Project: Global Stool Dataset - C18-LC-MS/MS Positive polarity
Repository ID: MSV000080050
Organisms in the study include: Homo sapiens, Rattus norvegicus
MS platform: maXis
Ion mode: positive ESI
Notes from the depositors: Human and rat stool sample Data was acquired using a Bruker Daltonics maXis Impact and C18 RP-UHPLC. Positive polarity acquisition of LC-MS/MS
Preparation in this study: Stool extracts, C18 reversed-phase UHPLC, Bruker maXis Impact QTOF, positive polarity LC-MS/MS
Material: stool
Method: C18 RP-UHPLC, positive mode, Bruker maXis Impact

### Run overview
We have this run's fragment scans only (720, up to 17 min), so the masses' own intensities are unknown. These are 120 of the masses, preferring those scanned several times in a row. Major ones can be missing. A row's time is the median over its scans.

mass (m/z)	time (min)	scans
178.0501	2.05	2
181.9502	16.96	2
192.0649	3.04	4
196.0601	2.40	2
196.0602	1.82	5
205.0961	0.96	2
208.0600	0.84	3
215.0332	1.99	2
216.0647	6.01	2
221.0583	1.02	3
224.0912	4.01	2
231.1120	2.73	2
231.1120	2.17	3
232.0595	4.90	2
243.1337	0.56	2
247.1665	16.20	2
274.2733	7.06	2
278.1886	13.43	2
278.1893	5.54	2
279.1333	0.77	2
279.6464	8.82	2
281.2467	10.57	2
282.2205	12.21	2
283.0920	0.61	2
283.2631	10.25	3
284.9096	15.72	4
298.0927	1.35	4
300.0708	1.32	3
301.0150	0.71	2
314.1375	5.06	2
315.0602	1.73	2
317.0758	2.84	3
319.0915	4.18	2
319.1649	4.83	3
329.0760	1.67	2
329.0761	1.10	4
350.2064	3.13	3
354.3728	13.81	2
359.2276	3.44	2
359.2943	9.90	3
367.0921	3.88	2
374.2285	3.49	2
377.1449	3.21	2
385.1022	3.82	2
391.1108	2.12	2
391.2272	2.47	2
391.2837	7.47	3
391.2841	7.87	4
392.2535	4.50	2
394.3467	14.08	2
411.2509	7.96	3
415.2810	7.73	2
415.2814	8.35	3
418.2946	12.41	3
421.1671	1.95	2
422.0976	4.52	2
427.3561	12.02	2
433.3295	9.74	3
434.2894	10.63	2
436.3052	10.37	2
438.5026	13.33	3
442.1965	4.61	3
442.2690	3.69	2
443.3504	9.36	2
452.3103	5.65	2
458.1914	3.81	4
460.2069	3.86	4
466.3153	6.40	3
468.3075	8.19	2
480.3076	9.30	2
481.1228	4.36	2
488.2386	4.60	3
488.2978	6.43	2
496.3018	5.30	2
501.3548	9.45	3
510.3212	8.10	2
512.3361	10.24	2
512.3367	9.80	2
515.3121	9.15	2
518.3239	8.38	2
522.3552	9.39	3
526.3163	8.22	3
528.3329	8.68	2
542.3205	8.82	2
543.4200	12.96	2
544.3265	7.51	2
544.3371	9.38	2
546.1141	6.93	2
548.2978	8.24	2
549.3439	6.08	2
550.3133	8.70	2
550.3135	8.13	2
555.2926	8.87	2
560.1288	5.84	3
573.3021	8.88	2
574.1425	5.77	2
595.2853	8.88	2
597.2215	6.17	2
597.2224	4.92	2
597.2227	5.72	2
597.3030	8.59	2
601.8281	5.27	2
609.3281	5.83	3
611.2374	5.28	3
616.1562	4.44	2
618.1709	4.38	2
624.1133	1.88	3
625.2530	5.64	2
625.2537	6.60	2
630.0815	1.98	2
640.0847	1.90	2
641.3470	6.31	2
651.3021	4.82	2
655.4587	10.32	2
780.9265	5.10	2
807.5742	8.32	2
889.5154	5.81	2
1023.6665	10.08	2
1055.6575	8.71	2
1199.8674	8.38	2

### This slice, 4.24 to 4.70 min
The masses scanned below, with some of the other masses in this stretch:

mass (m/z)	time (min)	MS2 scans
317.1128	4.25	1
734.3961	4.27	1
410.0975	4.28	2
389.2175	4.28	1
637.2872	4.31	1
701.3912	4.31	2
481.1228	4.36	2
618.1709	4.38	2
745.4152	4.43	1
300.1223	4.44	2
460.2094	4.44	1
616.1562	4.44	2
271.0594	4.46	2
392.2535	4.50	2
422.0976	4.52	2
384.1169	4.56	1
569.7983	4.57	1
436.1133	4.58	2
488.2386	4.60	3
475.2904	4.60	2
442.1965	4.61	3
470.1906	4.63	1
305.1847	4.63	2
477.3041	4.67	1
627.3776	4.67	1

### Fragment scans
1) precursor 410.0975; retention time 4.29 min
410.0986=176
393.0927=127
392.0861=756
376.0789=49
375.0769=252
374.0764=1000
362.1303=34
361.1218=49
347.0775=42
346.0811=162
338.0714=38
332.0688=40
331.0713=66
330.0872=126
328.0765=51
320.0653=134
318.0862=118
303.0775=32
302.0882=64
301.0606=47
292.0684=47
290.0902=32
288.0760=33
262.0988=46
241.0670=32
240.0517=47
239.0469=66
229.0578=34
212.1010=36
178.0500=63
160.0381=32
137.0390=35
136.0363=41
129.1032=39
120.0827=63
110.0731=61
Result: C20H16N3O7+; most likely C20H15N3O7 as [M+H]+. No structure assigned.
Peak formulas, by exact mass: 410.0986 C20H16N3O7+ (precursor); 393.0927 C20H15N3O6+•; 392.0861 C20H14N3O6+ loss of H2O; 374.0764 C20H12N3O5+ loss of 2 H2O; 346.0811 C19H12N3O4+ loss of CH2O2 + H2O; 331.0713 C19H11N2O4+ loss of CH5NO3; 330.0872 C19H12N3O3+ loss of CH4O4; 320.0653 C17H10N3O4+ loss of C3H6O3; 318.0862 C18H12N3O3+ loss of C2H4O4; 178.0500 C9H8NO3+

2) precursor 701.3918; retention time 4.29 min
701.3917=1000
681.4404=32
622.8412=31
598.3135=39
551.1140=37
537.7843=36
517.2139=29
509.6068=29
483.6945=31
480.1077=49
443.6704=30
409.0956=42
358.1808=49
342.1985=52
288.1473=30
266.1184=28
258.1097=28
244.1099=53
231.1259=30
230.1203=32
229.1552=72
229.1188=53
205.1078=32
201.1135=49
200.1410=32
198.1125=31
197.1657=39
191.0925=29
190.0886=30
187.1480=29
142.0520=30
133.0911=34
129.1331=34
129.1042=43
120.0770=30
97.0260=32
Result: Ion formula probably C30H62NaO16+. A better scan would help confirm this.

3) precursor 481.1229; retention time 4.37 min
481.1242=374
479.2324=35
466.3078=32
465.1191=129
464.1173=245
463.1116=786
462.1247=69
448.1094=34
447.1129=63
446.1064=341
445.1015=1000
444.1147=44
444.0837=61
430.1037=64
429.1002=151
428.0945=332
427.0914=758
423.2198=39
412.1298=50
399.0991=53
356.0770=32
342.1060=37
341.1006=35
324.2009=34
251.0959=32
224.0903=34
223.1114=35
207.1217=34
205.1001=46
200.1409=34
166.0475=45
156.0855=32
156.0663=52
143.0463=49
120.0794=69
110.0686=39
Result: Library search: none. Ranked ion formulas (unconfirmed): C21H21F3N4O4P+, score 0.11. Neutral losses: H2O to 463.1116, 2 H2O to 445.1015, 3 H2O to 427.0914.

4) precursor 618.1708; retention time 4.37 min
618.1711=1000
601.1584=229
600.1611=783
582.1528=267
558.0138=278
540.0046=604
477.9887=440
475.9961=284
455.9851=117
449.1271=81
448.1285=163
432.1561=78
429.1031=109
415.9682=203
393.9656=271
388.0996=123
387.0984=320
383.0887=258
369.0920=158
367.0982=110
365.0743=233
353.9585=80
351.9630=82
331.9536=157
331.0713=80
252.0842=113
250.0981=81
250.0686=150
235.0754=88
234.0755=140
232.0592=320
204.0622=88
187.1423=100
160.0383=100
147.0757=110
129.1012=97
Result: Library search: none. No confident formula. Neutral losses: H2O to 600.1611. Fragments with one fitting formula: 147.0757 C5H11N2O3+.

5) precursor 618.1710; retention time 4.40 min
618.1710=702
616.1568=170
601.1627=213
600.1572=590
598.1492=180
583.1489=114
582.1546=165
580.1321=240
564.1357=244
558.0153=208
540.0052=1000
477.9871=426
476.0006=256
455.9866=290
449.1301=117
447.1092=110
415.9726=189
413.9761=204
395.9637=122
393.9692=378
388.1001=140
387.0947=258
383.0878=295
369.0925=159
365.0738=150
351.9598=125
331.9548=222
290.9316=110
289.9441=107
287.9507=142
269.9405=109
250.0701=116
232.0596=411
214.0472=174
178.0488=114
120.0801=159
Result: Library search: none. No confident formula. Neutral losses: H2O to 600.1572, 3 H2O to 564.1357. Fragments with one fitting formula: 120.0801 C8H10N+. Commonly read as 120.0801 (phenylalanine immonium), though other structures fit.

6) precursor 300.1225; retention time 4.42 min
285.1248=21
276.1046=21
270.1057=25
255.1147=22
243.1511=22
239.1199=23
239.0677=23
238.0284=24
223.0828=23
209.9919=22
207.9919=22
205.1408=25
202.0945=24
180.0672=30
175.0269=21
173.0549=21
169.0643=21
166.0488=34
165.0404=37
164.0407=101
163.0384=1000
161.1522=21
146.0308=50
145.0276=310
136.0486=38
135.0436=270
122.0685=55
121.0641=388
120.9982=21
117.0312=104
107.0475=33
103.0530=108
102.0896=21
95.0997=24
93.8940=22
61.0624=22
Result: C17H17NO4, [M+H]+: n-trans-caffeoyltyramine or an isomer (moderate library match). O=C(C=Cc1ccc(O)c(O)c1)NCCc1ccc(O)cc1.
Peak formulas, by exact mass: 163.0384 C9H7O3+; 145.0276 C9H5O2+; 135.0436 C8H7O2+; 121.0641 C8H9O+; 103.0530 C8H7+

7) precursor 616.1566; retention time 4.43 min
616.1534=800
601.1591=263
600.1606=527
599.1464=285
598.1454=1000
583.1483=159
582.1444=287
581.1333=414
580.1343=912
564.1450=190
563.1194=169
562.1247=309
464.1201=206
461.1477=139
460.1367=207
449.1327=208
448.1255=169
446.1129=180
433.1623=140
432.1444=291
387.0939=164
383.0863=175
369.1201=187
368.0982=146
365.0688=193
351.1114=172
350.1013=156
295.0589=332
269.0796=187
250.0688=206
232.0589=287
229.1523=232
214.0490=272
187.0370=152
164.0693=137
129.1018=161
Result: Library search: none. Ranked ion formulas (unconfirmed): C27H30F3NO10P+, score 0.25; C32H27FN3O7S+, score 0.25. Neutral losses: H2O to 598.1454, 2 H2O to 580.1343, 3 H2O to 562.1247.

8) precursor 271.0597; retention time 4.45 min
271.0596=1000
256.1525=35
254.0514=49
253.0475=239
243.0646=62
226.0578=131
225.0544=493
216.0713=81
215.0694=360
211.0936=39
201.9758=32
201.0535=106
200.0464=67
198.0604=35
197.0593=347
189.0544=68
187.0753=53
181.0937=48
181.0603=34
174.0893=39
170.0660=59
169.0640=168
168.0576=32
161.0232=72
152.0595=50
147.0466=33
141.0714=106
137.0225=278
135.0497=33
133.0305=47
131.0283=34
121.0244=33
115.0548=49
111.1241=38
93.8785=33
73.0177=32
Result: Composition C15H11O5+; not identified further.
Peak formulas, by exact mass: 271.0596 C15H11O5+ (precursor); 253.0475 C15H9O4+ loss of H2O; 243.0646 C14H11O4+ loss of CO; 225.0544 C14H9O3+ loss of CH2O2; 215.0694 C13H11O3+ loss of C2O2; 201.0535 C12H9O3+ loss of C3H2O2; 200.0464 C12H8O3+•; 197.0593 C13H9O2+ loss of C2H2O3; 189.0544 C11H9O3+ loss of C4H2O2; 187.0753 C12H11O2+ loss of C3O3; 169.0640 C12H9O+; 161.0232 C9H5O3+; 137.0225 C7H5O3+; 115.0548 C9H7+

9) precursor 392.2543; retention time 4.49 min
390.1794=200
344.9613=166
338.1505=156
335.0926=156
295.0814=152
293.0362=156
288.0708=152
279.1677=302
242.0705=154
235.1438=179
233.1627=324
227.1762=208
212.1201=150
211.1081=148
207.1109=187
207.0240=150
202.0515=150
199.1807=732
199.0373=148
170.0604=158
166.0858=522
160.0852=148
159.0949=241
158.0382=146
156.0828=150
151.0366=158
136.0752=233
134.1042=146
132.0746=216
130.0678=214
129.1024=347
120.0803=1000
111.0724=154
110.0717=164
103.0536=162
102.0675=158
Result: Ion formula probably C21H34N3O4+.
Peak formulas, by exact mass: 279.1677 C15H23N2O3+; 235.1438 C13H19N2O2+; 233.1627 C14H21N2O+; 212.1201 C15H16O+•; 211.1081 C10H15N2O3+; 207.1109 C11H15N2O2+; 199.1807 C11H23N2O+; 199.0373 C12H7O3+; 170.0604 C11H8NO+; 166.0858 C9H12NO2+; 160.0852 C9H10N3+; 151.0366 C6H5N3O2+•; 136.0752 C8H10NO+; 129.1024 C6H13N2O+; 120.0803 C8H10N+; 110.0717 C5H8N3+; 103.0536 C8H7+
Candidates for C21H33N3O4 [M+H]+, with the chance of each: Leu-Leu-Phe, CC(C)CC(N)C(=O)NC(CC(C)C)C(=O)NC(Cc1ccccc1)C(=O)O: 21%; other: 79%

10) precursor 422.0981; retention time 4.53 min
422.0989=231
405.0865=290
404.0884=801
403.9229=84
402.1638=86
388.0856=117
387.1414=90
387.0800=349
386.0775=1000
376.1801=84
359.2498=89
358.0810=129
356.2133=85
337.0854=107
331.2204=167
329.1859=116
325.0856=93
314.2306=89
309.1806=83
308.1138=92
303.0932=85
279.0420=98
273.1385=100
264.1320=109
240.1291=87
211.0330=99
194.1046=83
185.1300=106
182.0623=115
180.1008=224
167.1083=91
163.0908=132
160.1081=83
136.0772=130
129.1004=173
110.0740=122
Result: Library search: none. Ranked ion formulas (unconfirmed): C19H18F2N3O4S+, score 0.32. Neutral losses: 2 H2O to 386.0775, CH2O2 + H2O to 358.0810.

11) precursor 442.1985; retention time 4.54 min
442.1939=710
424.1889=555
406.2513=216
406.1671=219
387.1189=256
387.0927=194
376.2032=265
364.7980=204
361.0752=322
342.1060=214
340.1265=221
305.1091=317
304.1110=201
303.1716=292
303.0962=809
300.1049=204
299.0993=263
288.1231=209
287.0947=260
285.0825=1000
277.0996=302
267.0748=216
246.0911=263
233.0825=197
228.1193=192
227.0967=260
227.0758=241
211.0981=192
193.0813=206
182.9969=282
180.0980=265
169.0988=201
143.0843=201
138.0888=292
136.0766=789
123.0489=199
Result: Ion formula probably C23H28N3O6+. A better scan would help confirm this.

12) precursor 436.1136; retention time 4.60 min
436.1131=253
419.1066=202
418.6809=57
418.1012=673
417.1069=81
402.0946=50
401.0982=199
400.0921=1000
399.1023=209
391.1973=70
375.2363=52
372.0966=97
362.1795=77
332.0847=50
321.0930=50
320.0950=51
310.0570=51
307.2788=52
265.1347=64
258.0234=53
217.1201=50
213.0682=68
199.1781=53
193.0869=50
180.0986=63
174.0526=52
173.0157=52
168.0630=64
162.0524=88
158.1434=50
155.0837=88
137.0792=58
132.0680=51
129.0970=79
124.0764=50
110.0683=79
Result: Ion formula probably C22H18N3O7+.
Peak formulas, by exact mass: 436.1131 C22H18N3O7+ (precursor); 418.1012 C22H16N3O6+ loss of H2O; 400.0921 C22H14N3O5+ loss of 2 H2O; 372.0966 C21H14N3O4+ loss of CH2O2 + H2O; 332.0847 C15H14N3O6+; 213.0682 C17H9+
Candidates for C22H17N3O7 [M+H]+, with the chance of each: C=C(O)c1cc(Cc2cnc(Cc3cc(C(=O)O)cc(C(=O)O)c3)nn2)cc(C(=O)O)c1: 10%; other: 90%

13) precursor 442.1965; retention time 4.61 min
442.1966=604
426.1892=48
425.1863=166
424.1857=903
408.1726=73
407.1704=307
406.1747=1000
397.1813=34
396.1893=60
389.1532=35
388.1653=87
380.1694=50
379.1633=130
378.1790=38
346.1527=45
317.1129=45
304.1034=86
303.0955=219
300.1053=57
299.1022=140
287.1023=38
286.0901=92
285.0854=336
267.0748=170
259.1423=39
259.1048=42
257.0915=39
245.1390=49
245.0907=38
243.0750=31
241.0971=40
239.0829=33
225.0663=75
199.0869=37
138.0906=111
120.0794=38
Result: C23H28N3O6+; most likely C23H27N3O6 as [M+H]+. No structure assigned.
Peak formulas, by exact mass: 442.1966 C23H28N3O6+ (precursor); 424.1857 C23H26N3O5+ loss of H2O; 406.1747 C23H24N3O4+ loss of 2 H2O; 396.1893 C22H26N3O4+ loss of CH2O2; 388.1653 C23H22N3O3+ loss of 3 H2O; 379.1633 C22H23N2O4+ loss of CH5NO2; 346.1527 C21H20N3O2+; 317.1129 C16H17N2O5+; 303.0955 C15H15N2O5+; 299.1022 C16H15N2O4+; 285.0854 C15H13N2O4+; 267.0748 C15H11N2O3+; 245.1390 C12H21O5+; 241.0971 C14H13N2O2+; 225.0663 C13H9N2O2+; 138.0906 C8H12NO+

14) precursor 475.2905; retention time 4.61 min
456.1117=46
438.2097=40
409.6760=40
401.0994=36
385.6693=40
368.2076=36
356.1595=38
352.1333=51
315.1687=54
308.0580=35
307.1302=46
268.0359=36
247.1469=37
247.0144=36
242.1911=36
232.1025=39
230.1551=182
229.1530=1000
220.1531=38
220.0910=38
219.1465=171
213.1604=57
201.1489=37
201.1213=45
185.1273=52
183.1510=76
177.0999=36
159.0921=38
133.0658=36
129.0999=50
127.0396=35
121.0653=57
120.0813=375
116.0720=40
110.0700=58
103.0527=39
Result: C25H39N4O5+; most likely C25H38N4O5 as [M+H]+. No structure assigned.
Peak formulas, by exact mass: 315.1687 C18H23N2O3+; 229.1530 C11H21N2O3+; 201.1213 C9H17N2O3+; 185.1273 C9H17N2O2+; 121.0653 C8H9O+; 120.0813 C8H10N+; 110.0700 C5H8N3+

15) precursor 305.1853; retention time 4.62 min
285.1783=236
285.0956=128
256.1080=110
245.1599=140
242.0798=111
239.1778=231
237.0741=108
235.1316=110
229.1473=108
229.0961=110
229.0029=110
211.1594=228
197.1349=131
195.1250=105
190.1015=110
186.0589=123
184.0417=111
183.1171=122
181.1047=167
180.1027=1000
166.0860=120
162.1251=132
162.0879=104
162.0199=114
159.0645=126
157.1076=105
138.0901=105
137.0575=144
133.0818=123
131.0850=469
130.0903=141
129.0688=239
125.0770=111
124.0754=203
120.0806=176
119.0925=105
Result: Ion formula probably C17H25N2O3+. Much of the strong signal is not assigned to this ion.

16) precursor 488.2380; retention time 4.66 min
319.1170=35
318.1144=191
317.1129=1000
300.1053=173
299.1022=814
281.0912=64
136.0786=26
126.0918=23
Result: Ion formula probably C25H34N3O7+. This ion alone may not settle the call.
Peak formulas, by exact mass: 317.1129 C16H17N2O5+; 299.1022 C16H15N2O4+; 281.0912 C16H13N2O3+

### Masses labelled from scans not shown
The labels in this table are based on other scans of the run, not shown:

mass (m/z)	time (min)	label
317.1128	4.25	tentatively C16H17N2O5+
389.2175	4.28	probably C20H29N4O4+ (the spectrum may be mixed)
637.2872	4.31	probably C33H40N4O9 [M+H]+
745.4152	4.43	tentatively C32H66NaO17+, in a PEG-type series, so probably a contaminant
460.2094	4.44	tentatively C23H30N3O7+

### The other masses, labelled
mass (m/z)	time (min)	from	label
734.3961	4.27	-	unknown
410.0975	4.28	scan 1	probably C20H15N3O7 [M+H]+
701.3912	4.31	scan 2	tentatively C30H62NaO16+, in a PEG-type series, so probably a contaminant
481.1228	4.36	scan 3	unknown
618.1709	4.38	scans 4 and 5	unknown
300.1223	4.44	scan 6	tentatively n-trans-caffeoyltyramine or an isomer, C17H17NO4 [M+H]+
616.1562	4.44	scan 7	unknown
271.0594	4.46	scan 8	C15H11O5+
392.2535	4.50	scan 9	tentatively C21H34N3O4+
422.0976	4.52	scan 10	unknown
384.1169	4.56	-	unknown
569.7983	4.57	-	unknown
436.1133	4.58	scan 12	tentatively C22H18N3O7+
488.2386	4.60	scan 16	tentatively C25H34N3O7+
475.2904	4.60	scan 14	probably C25H38N4O5 [M+H]+
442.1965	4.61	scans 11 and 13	probably C23H27N3O6 [M+H]+
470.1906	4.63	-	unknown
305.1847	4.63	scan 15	tentatively C17H25N2O3+ (the spectrum may be mixed)
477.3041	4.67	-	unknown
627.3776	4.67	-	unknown